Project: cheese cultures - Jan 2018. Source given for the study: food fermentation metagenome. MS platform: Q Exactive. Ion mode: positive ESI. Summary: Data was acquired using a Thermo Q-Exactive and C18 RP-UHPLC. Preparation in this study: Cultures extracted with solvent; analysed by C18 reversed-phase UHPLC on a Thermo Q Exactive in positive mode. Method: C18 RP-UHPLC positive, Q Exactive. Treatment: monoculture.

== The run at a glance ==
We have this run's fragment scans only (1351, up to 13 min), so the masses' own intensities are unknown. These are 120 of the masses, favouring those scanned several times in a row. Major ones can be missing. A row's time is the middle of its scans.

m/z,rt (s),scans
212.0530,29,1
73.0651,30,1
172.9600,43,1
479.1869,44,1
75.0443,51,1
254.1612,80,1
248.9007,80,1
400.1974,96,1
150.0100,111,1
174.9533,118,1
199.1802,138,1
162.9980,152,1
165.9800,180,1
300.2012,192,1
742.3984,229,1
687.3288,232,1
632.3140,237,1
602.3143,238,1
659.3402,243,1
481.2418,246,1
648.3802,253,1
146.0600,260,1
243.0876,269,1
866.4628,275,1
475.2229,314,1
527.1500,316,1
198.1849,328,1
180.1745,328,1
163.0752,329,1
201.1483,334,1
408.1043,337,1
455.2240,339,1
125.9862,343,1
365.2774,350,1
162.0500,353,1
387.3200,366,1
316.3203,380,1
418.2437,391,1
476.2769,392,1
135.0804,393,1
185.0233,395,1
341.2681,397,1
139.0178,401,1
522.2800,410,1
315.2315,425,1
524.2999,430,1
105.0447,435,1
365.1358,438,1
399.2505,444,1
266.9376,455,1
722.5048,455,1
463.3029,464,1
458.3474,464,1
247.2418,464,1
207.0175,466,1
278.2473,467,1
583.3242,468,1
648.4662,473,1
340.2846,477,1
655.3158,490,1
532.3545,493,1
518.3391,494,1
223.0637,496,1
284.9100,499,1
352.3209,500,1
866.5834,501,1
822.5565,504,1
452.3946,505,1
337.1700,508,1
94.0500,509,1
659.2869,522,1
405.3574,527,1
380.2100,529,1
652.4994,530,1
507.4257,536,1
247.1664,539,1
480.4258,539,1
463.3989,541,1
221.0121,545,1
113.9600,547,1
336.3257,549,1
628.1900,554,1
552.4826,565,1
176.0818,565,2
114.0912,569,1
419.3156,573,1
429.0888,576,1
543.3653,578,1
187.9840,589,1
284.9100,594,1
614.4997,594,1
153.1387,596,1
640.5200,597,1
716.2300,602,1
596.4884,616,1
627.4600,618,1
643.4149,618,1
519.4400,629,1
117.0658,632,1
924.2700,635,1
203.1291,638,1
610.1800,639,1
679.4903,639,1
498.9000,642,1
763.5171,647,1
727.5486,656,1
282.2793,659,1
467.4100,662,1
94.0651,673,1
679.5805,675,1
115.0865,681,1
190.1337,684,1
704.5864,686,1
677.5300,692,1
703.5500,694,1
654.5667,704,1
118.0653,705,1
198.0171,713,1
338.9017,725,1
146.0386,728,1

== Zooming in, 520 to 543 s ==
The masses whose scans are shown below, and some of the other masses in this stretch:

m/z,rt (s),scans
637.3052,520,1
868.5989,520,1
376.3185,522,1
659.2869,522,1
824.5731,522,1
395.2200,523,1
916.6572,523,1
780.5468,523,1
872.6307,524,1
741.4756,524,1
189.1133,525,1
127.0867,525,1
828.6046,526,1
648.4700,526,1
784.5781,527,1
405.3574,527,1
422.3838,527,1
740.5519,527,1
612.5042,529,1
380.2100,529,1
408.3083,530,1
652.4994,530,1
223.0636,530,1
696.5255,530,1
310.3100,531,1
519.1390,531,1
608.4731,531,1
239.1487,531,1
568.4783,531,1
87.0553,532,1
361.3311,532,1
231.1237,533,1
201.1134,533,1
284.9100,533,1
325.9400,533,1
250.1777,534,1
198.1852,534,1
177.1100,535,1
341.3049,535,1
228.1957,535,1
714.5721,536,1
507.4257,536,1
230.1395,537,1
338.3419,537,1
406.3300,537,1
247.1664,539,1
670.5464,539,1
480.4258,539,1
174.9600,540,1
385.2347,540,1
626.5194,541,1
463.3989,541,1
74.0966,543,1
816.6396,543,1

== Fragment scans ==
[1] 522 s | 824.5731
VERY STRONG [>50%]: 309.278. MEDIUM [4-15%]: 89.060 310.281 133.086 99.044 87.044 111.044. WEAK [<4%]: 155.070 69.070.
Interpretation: Ion formula probably C42H82NO14+.
Assigned peaks: 309.278: C20H37O2+ | 133.086: C6H13O3+ | 111.044: C6H7O2+ | 99.044: C5H7O2+ | 89.060: C4H9O2+ | 87.044: C4H7O2+

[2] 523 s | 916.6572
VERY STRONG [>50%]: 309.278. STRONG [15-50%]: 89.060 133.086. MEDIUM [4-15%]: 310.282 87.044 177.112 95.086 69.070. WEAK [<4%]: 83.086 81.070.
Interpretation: Likely CCCCCCCCC=CCCCCCCCC(=O)OCCOCCOCCOCCOCCOCCOCCOCCOCCOCCOCCOCCOCCOCCO or a close isomer (C46H90O16, [M+NH4]+).
Assigned peaks: 309.278: C20H37O2+ | 177.112: C8H17O4+ | 133.086: C6H13O3+ | 95.086: C7H11+ | 89.060: C4H9O2+ | 87.044: C4H7O2+ | 69.070: C5H9+

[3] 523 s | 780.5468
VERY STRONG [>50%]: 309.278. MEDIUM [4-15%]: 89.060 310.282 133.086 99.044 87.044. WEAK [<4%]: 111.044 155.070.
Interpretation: Likely formula C40H74O13 ([M+NH4]+, ion C40H78NO13+).
Assigned peaks: 309.278: C20H37O2+ | 133.086: C6H13O3+ | 99.044: C5H7O2+ | 89.060: C4H9O2+ | 87.044: C4H7O2+

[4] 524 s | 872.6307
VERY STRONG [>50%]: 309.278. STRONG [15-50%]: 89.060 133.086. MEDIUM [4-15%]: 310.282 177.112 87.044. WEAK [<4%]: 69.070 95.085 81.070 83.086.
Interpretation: Likely formula C44H86O15 ([M+NH4]+, ion C44H90NO15+).
Ranked candidates for C44H86O15 [M+NH4]+: CCCCCCCCC=CCCCCCCCC(=O)OCCOCCOCCOCCOCCOCCOCCOCCOCCOCCOCCOCCOCCO (in silico), p=0.20 | none of these, p=0.80
Assigned peaks: 309.278: C20H37O2+ | 177.112: C8H17O4+ | 133.086: C6H13O3+ | 89.060: C4H9O2+ | 87.044: C4H7O2+

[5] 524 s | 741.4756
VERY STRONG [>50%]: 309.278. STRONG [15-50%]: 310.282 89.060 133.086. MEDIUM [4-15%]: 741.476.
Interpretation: Likely formula C38H70O12 ([M+Na]+, ion C38H70NaO12+). This ion alone may not settle the call.
Assigned peaks: 741.476: C38H70NaO12+ precursor | 309.278: C20H37O2+ | 133.086: C6H13O3+ | 89.060: C4H9O2+

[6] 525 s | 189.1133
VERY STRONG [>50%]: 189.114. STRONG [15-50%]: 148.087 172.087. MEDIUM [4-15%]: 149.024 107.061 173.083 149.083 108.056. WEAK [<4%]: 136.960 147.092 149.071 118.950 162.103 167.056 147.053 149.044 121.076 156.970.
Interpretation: Composition C10H13N4+; not identified further.
Assigned peaks: 189.114: C10H13N4+ precursor | 173.083: C9H9N4+ (CH4 lost) | 172.087: C10H10N3+ (NH3 lost) | 162.103: C9H12N3+ (HCN lost) | 149.083: C7H9N4+ (C3H4 lost) | 148.087: C8H10N3+ (C2H3N lost) | 147.092: C9H11N2+ (CH2N2 lost) | 121.076: C7H9N2+ (C3H4N2 lost) | 108.056: C5H6N3+ (C5H7N lost) | 107.061: C6H7N2+ (C4H6N2 lost)

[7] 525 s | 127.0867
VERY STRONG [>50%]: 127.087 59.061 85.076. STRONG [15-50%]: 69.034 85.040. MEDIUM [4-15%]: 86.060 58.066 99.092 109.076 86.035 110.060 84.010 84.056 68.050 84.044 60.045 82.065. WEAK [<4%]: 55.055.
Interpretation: Composition C6H11N2O+; not identified further.
Assigned peaks: 127.087: C6H11N2O+ precursor | 110.060: C6H8NO+ (NH3 lost) | 109.076: C6H9N2+ (H2O lost) | 99.092: C5H11N2+ (CO lost) | 86.060: C4H8NO+ (C2H3N lost) | 85.076: C4H9N2+ (C2H2O lost) | 85.040: C3H5N2O+ (C3H6 lost) | 84.044: C4H6NO+ (C2H5N lost) | 82.065: C5H8N+ (CH3NO lost) | 69.034: C4H5O+ (C2H6N2 lost) | 68.050: C4H6N+ (C2H5NO lost) | 60.045: C2H6NO+ (C4H5N lost) | 59.061: C2H7N2+ (C4H4O lost) | 58.066: C3H8N+ (C3H3NO lost)

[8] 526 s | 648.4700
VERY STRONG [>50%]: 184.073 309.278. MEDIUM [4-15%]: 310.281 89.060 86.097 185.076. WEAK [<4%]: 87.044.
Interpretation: Low-mass fragments fit 89.060 C4H9O2+, 86.097 C5H12N+.

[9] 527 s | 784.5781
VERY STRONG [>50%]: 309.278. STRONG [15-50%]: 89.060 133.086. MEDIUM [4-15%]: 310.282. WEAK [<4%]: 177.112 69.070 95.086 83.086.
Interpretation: Likely formula C40H78O13 ([M+NH4]+, ion C40H82NO13+).
Ranked candidates for C40H78O13 [M+NH4]+: CCCCCCCCC=CCCCCCCCC(=O)OCCOCCOCCOCCOCCOCCOCCOCCOCCOCCOCCO (in silico), p=0.20 | none of these, p=0.80
Assigned peaks: 309.278: C20H37O2+ | 133.086: C6H13O3+ | 89.060: C4H9O2+

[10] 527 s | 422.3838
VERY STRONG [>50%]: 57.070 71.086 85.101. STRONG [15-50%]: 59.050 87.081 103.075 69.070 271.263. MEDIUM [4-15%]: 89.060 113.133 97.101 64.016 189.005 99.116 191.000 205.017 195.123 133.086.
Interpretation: Likely formula C23H48O5 ([M+NH4]+, ion C23H52NO5+). Likely class: Organooxygen compounds.
Assigned peaks: 195.123: C8H19O5+ | 113.133: C8H17+ | 103.075: C5H11O2+ | 99.116: C7H15+ | 97.101: C7H13+ | 87.081: C5H11O+ | 85.101: C6H13+ | 71.086: C5H11+ | 69.070: C5H9+ | 59.050: C3H7O+ | 57.070: C4H9+

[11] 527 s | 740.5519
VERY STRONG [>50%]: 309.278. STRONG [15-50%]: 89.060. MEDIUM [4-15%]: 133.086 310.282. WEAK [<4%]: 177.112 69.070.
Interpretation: Likely formula C38H74O12 ([M+NH4]+, ion C38H78NO12+). Likely class: Fatty Acyls.
Ranked candidates for C38H74O12 [M+NH4]+: CCCCCCCCC=CCCCCCCCC(=O)OCCOCCOCCOCCOCCOCCOCCOCCOCCOCCO (in silico), p=0.22 | none of these, p=0.78
Assigned peaks: 309.278: C20H37O2+ | 133.086: C6H13O3+ | 89.060: C4H9O2+

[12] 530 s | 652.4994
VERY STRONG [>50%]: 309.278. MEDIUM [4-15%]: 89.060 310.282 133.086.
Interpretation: [M+NH4]+ of C34H66O10; a weak lead is CCCCCCCCC=CCCCCCCCC(=O)OCCOCCOCCOCCOCCOCCOCCOCCO or something close to it.
Assigned peaks: 309.278: C20H37O2+

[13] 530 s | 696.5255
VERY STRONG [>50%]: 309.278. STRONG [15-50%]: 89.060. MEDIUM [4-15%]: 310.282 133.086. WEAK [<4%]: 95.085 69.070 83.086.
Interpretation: [M+NH4]+ of C36H70O11; a weak lead is CCCCCCCCC=CCCCCCCCC(=O)OCCOCCOCCOCCOCCOCCOCCOCCOCCO or something close to it.
Assigned peaks: 309.278: C20H37O2+ | 133.086: C6H13O3+ | 89.060: C4H9O2+

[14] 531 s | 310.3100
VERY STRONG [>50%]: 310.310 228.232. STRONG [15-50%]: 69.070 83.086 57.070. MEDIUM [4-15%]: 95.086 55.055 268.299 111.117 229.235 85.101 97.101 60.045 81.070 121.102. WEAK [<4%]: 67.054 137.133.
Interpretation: Composition C20H40NO+; not identified further.
Assigned peaks: 310.310: C20H40NO+ precursor | 268.299: C18H38N+ (C2H2O lost) | 228.232: C14H30NO+ (C6H10 lost) | 137.133: C10H17+ | 121.102: C9H13+ | 111.117: C8H15+ | 97.101: C7H13+ | 95.086: C7H11+ | 85.101: C6H13+ | 83.086: C6H11+ | 81.070: C6H9+ | 69.070: C5H9+ | 67.054: C5H7+ | 60.045: C2H6NO+ | 57.070: C4H9+ | 55.055: C4H7+

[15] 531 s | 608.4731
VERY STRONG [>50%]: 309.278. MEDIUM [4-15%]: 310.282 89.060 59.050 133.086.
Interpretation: Likely formula C32H62O9 ([M+NH4]+, ion C32H66NO9+). Likely class: Fatty Acyls.
Ranked candidates for C32H62O9 [M+NH4]+: CCCCCCCCC=CCCCCCCCC(=O)OCCOCCOCCOCCOCCOCCOCCO (in silico), p=0.17 | none of these, p=0.83
Assigned peaks: 309.278: C20H37O2+ | 59.050: C3H7O+

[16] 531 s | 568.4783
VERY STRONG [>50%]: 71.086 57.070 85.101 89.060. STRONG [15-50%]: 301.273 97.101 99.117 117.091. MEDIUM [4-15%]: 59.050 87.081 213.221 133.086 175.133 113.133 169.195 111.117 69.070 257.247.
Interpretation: Likely formula C30H62O8 ([M+NH4]+, ion C30H66NO8+). Likely class: Organooxygen compounds.
Assigned peaks: 301.273: C18H37O3+ | 257.247: C16H33O2+ | 213.221: C14H29O+ | 175.133: C9H19O3+ | 169.195: C12H25+ | 117.091: C6H13O2+ | 113.133: C8H17+ | 111.117: C8H15+ | 99.117: C7H15+ | 97.101: C7H13+ | 87.081: C5H11O+ | 85.101: C6H13+ | 71.086: C5H11+ | 69.070: C5H9+ | 59.050: C3H7O+ | 57.070: C4H9+

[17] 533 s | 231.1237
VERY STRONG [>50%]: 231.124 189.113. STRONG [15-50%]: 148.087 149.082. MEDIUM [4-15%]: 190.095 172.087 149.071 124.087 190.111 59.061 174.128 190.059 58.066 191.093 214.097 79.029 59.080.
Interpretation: Composition C12H15N4O+; not identified further.
Assigned peaks: 231.124: C12H15N4O+ precursor | 214.097: C12H12N3O+ (NH3 lost) | 191.093: C9H11N4O+ (C3H4 lost) | 190.111: C11H14N2O+• | 189.113: C10H13N4+ (C2H2O lost) | 172.087: C10H10N3+ (C2H5NO lost) | 149.082: C7H9N4+ (C5H6O lost) | 149.071: C8H9N2O+ (C4H6N2 lost) | 148.087: C8H10N3+ (C4H5NO lost) | 124.087: C6H10N3+ | 79.029: C4H3N2+ | 59.061: C2H7N2+ | 58.066: C3H8N+

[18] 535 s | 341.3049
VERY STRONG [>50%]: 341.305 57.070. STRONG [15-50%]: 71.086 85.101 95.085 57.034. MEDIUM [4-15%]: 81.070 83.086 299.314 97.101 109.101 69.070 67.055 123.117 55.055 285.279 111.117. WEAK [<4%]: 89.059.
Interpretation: Composition C21H41O3+; not identified further. Likely class: Glycerolipids.
Assigned peaks: 341.305: C21H41O3+ precursor | 285.279: C18H37O2+ (C3H4O lost) | 123.117: C9H15+ | 111.117: C8H15+ | 109.101: C8H13+ | 97.101: C7H13+ | 95.085: C7H11+ | 85.101: C6H13+ | 83.086: C6H11+ | 81.070: C6H9+ | 71.086: C5H11+ | 69.070: C5H9+ | 67.055: C5H7+ | 57.070: C4H9+ | 57.034: C3H5O+ | 55.055: C4H7+

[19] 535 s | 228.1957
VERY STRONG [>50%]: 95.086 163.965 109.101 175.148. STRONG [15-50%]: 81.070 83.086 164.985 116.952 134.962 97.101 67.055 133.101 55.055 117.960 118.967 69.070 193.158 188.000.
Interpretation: Composition C13H26NO2+; not identified further.
Assigned peaks: 193.158: C13H21O+ (H2O + NH3 lost) | 175.148: C13H19+ (2 H2O + NH3 lost) | 133.101: C10H13+ | 109.101: C8H13+ | 97.101: C7H13+ | 95.086: C7H11+ | 83.086: C6H11+ | 81.070: C6H9+ | 69.070: C5H9+ | 67.055: C5H7+ | 55.055: C4H7+

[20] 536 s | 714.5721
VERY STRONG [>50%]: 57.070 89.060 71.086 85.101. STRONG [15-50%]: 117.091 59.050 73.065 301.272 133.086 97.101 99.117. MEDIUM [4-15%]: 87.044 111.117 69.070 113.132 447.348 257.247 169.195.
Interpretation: Likely formula C37H76O11 ([M+NH4]+, ion C37H80NO11+). Likely class: Organooxygen compounds.
Assigned peaks: 301.272: C18H37O3+ | 257.247: C16H33O2+ | 169.195: C12H25+ | 117.091: C6H13O2+ | 113.132: C8H17+ | 111.117: C8H15+ | 99.117: C7H15+ | 97.101: C7H13+ | 87.044: C4H7O2+ | 85.101: C6H13+ | 73.065: C4H9O+ | 71.086: C5H11+ | 69.070: C5H9+ | 59.050: C3H7O+ | 57.070: C4H9+

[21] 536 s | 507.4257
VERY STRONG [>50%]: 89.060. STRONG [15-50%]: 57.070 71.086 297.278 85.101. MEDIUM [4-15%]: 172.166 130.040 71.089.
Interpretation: [M+H]+ of C28H58O7; a weak lead is CCCCCCCCCCCCOCCOCCOCCOCCOCCOCCOCCCC or something close to it. Likely class: Organooxygen compounds.
Assigned peaks: 85.101: C6H13+ | 71.086: C5H11+ | 57.070: C4H9+

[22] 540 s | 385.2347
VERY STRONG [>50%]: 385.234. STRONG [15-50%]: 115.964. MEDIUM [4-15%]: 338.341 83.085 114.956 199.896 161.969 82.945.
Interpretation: Composition C22H34NaO4+; not identified further. This ion alone may not settle the call.

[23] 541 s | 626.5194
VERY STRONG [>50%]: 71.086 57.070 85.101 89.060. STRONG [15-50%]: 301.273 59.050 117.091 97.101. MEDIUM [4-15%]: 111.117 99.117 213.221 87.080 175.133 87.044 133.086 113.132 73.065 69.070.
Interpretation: [M+NH4]+ of C33H68O9; a weak lead is CCCCCCCCCCCCCCOCC(C)OCC(C)OCC(C)OCCOCCOCCOCCOCCO or something close to it. Likely class: Organooxygen compounds.
Assigned peaks: 301.273: C18H37O3+ | 213.221: C14H29O+ | 175.133: C9H19O3+ | 117.091: C6H13O2+ | 113.132: C8H17+ | 111.117: C8H15+ | 99.117: C7H15+ | 97.101: C7H13+ | 87.080: C5H11O+ | 87.044: C4H7O2+ | 85.101: C6H13+ | 73.065: C4H9O+ | 71.086: C5H11+ | 69.070: C5H9+ | 59.050: C3H7O+ | 57.070: C4H9+

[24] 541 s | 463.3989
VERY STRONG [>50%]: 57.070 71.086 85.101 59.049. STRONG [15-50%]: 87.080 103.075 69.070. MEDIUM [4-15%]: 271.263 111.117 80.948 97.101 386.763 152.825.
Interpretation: Ion formula probably C26H55O6+.
Ranked candidates for C26H54O6 [M+H]+: CCCCCCCCCCCCCOCC(C)OCC(C)OCC(C)OCCOCCO, p=0.40 | none of these, p=0.60
Assigned peaks: 271.263: C17H35O2+ | 111.117: C8H15+ | 103.075: C5H11O2+ | 97.101: C7H13+ | 87.080: C5H11O+ | 85.101: C6H13+ | 71.086: C5H11+ | 69.070: C5H9+ | 59.049: C3H7O+ | 57.070: C4H9+

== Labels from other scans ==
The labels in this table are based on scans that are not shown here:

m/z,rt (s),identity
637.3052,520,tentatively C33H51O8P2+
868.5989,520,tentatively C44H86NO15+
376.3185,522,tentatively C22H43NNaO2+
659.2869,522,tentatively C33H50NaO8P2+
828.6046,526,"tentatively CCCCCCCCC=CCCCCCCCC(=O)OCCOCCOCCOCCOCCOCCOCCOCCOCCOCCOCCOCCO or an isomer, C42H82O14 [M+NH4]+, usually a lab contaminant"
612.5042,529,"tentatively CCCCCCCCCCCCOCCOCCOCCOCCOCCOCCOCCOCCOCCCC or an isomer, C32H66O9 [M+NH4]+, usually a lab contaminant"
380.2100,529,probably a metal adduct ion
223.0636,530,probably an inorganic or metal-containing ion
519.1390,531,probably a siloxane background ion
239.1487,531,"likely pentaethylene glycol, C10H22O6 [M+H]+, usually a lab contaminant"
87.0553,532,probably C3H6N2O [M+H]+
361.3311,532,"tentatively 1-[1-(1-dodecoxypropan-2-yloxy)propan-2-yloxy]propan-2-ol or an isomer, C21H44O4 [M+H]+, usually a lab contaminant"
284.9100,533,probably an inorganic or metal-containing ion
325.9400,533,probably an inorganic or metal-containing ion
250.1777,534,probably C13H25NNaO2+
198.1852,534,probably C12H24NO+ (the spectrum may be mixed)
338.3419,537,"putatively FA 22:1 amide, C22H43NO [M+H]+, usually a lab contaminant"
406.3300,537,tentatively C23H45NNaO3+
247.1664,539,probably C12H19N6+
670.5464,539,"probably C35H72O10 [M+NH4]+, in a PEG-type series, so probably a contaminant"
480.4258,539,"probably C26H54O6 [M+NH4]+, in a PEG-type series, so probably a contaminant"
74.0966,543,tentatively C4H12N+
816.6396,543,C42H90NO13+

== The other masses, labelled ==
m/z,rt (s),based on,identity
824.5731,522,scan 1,tentatively C42H82NO14+
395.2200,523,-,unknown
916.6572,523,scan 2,"likely CCCCCCCCC=CCCCCCCCC(=O)OCCOCCOCCOCCOCCOCCOCCOCCOCCOCCOCCOCCOCCOCCO or an isomer, C46H90O16 [M+NH4]+, usually a lab contaminant"
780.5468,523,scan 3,probably C40H74O13 [M+NH4]+
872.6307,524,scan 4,"probably C44H86O15 [M+NH4]+, in a PEG-type series, so probably a contaminant"
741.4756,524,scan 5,probably C38H70O12 [M+Na]+
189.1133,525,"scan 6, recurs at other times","C10H13N4+ (perhaps background, or a peak's tail)"
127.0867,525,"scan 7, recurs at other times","C6H11N2O+ (perhaps background, or a peak's tail)"
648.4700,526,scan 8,unknown
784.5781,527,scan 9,"probably C40H78O13 [M+NH4]+, in a PEG-type series, so probably a contaminant"
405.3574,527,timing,probably [M+H]+ of the molecule that gives 422.3838 (C23H48O5)
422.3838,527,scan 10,probably C23H48O5 [M+NH4]+
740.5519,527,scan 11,"probably C38H74O12 [M+NH4]+, in a PEG-type series, so probably a contaminant"
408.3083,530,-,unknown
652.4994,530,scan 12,"tentatively CCCCCCCCC=CCCCCCCCC(=O)OCCOCCOCCOCCOCCOCCOCCOCCO or an isomer, C34H66O10 [M+NH4]+, usually a lab contaminant"
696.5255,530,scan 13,"tentatively CCCCCCCCC=CCCCCCCCC(=O)OCCOCCOCCOCCOCCOCCOCCOCCOCCO or an isomer, C36H70O11 [M+NH4]+, usually a lab contaminant"
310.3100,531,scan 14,C20H40NO+
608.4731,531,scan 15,"probably C32H62O9 [M+NH4]+, in a PEG-type series, so probably a contaminant"
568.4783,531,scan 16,"probably C30H62O8 [M+NH4]+, in a PEG-type series, so probably a contaminant"
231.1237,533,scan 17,C12H15N4O+
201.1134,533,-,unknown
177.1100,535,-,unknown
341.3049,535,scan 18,C21H41O3+
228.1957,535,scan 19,C13H26NO2+
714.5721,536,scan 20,"probably C37H76O11 [M+NH4]+, in a PEG-type series, so probably a contaminant"
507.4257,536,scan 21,"tentatively CCCCCCCCCCCCOCCOCCOCCOCCOCCOCCOCCCC or an isomer, C28H58O7 [M+H]+, usually a lab contaminant"
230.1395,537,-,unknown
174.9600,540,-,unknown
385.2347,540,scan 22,probably C22H34NaO4+
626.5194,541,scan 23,"tentatively CCCCCCCCCCCCCCOCC(C)OCC(C)OCC(C)OCCOCCOCCOCCOCCO or an isomer, C33H68O9 [M+NH4]+, usually a lab contaminant"
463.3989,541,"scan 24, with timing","probably [M+H]+ of the molecule that gives 480.4258 (C26H54O6), in a PEG-type series, so probably a contaminant"

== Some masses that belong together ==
- At 527 s, 2 masses probably come from one molecule, C23H48O5: 422.3838 [M+NH4]+ and 405.3574 [M+H]+.
- At 539 s, 2 masses probably come from one molecule, C26H54O6, in a PEG-type series, so probably a contaminant: 480.4258 [M+NH4]+ and 463.3989 [M+H]+.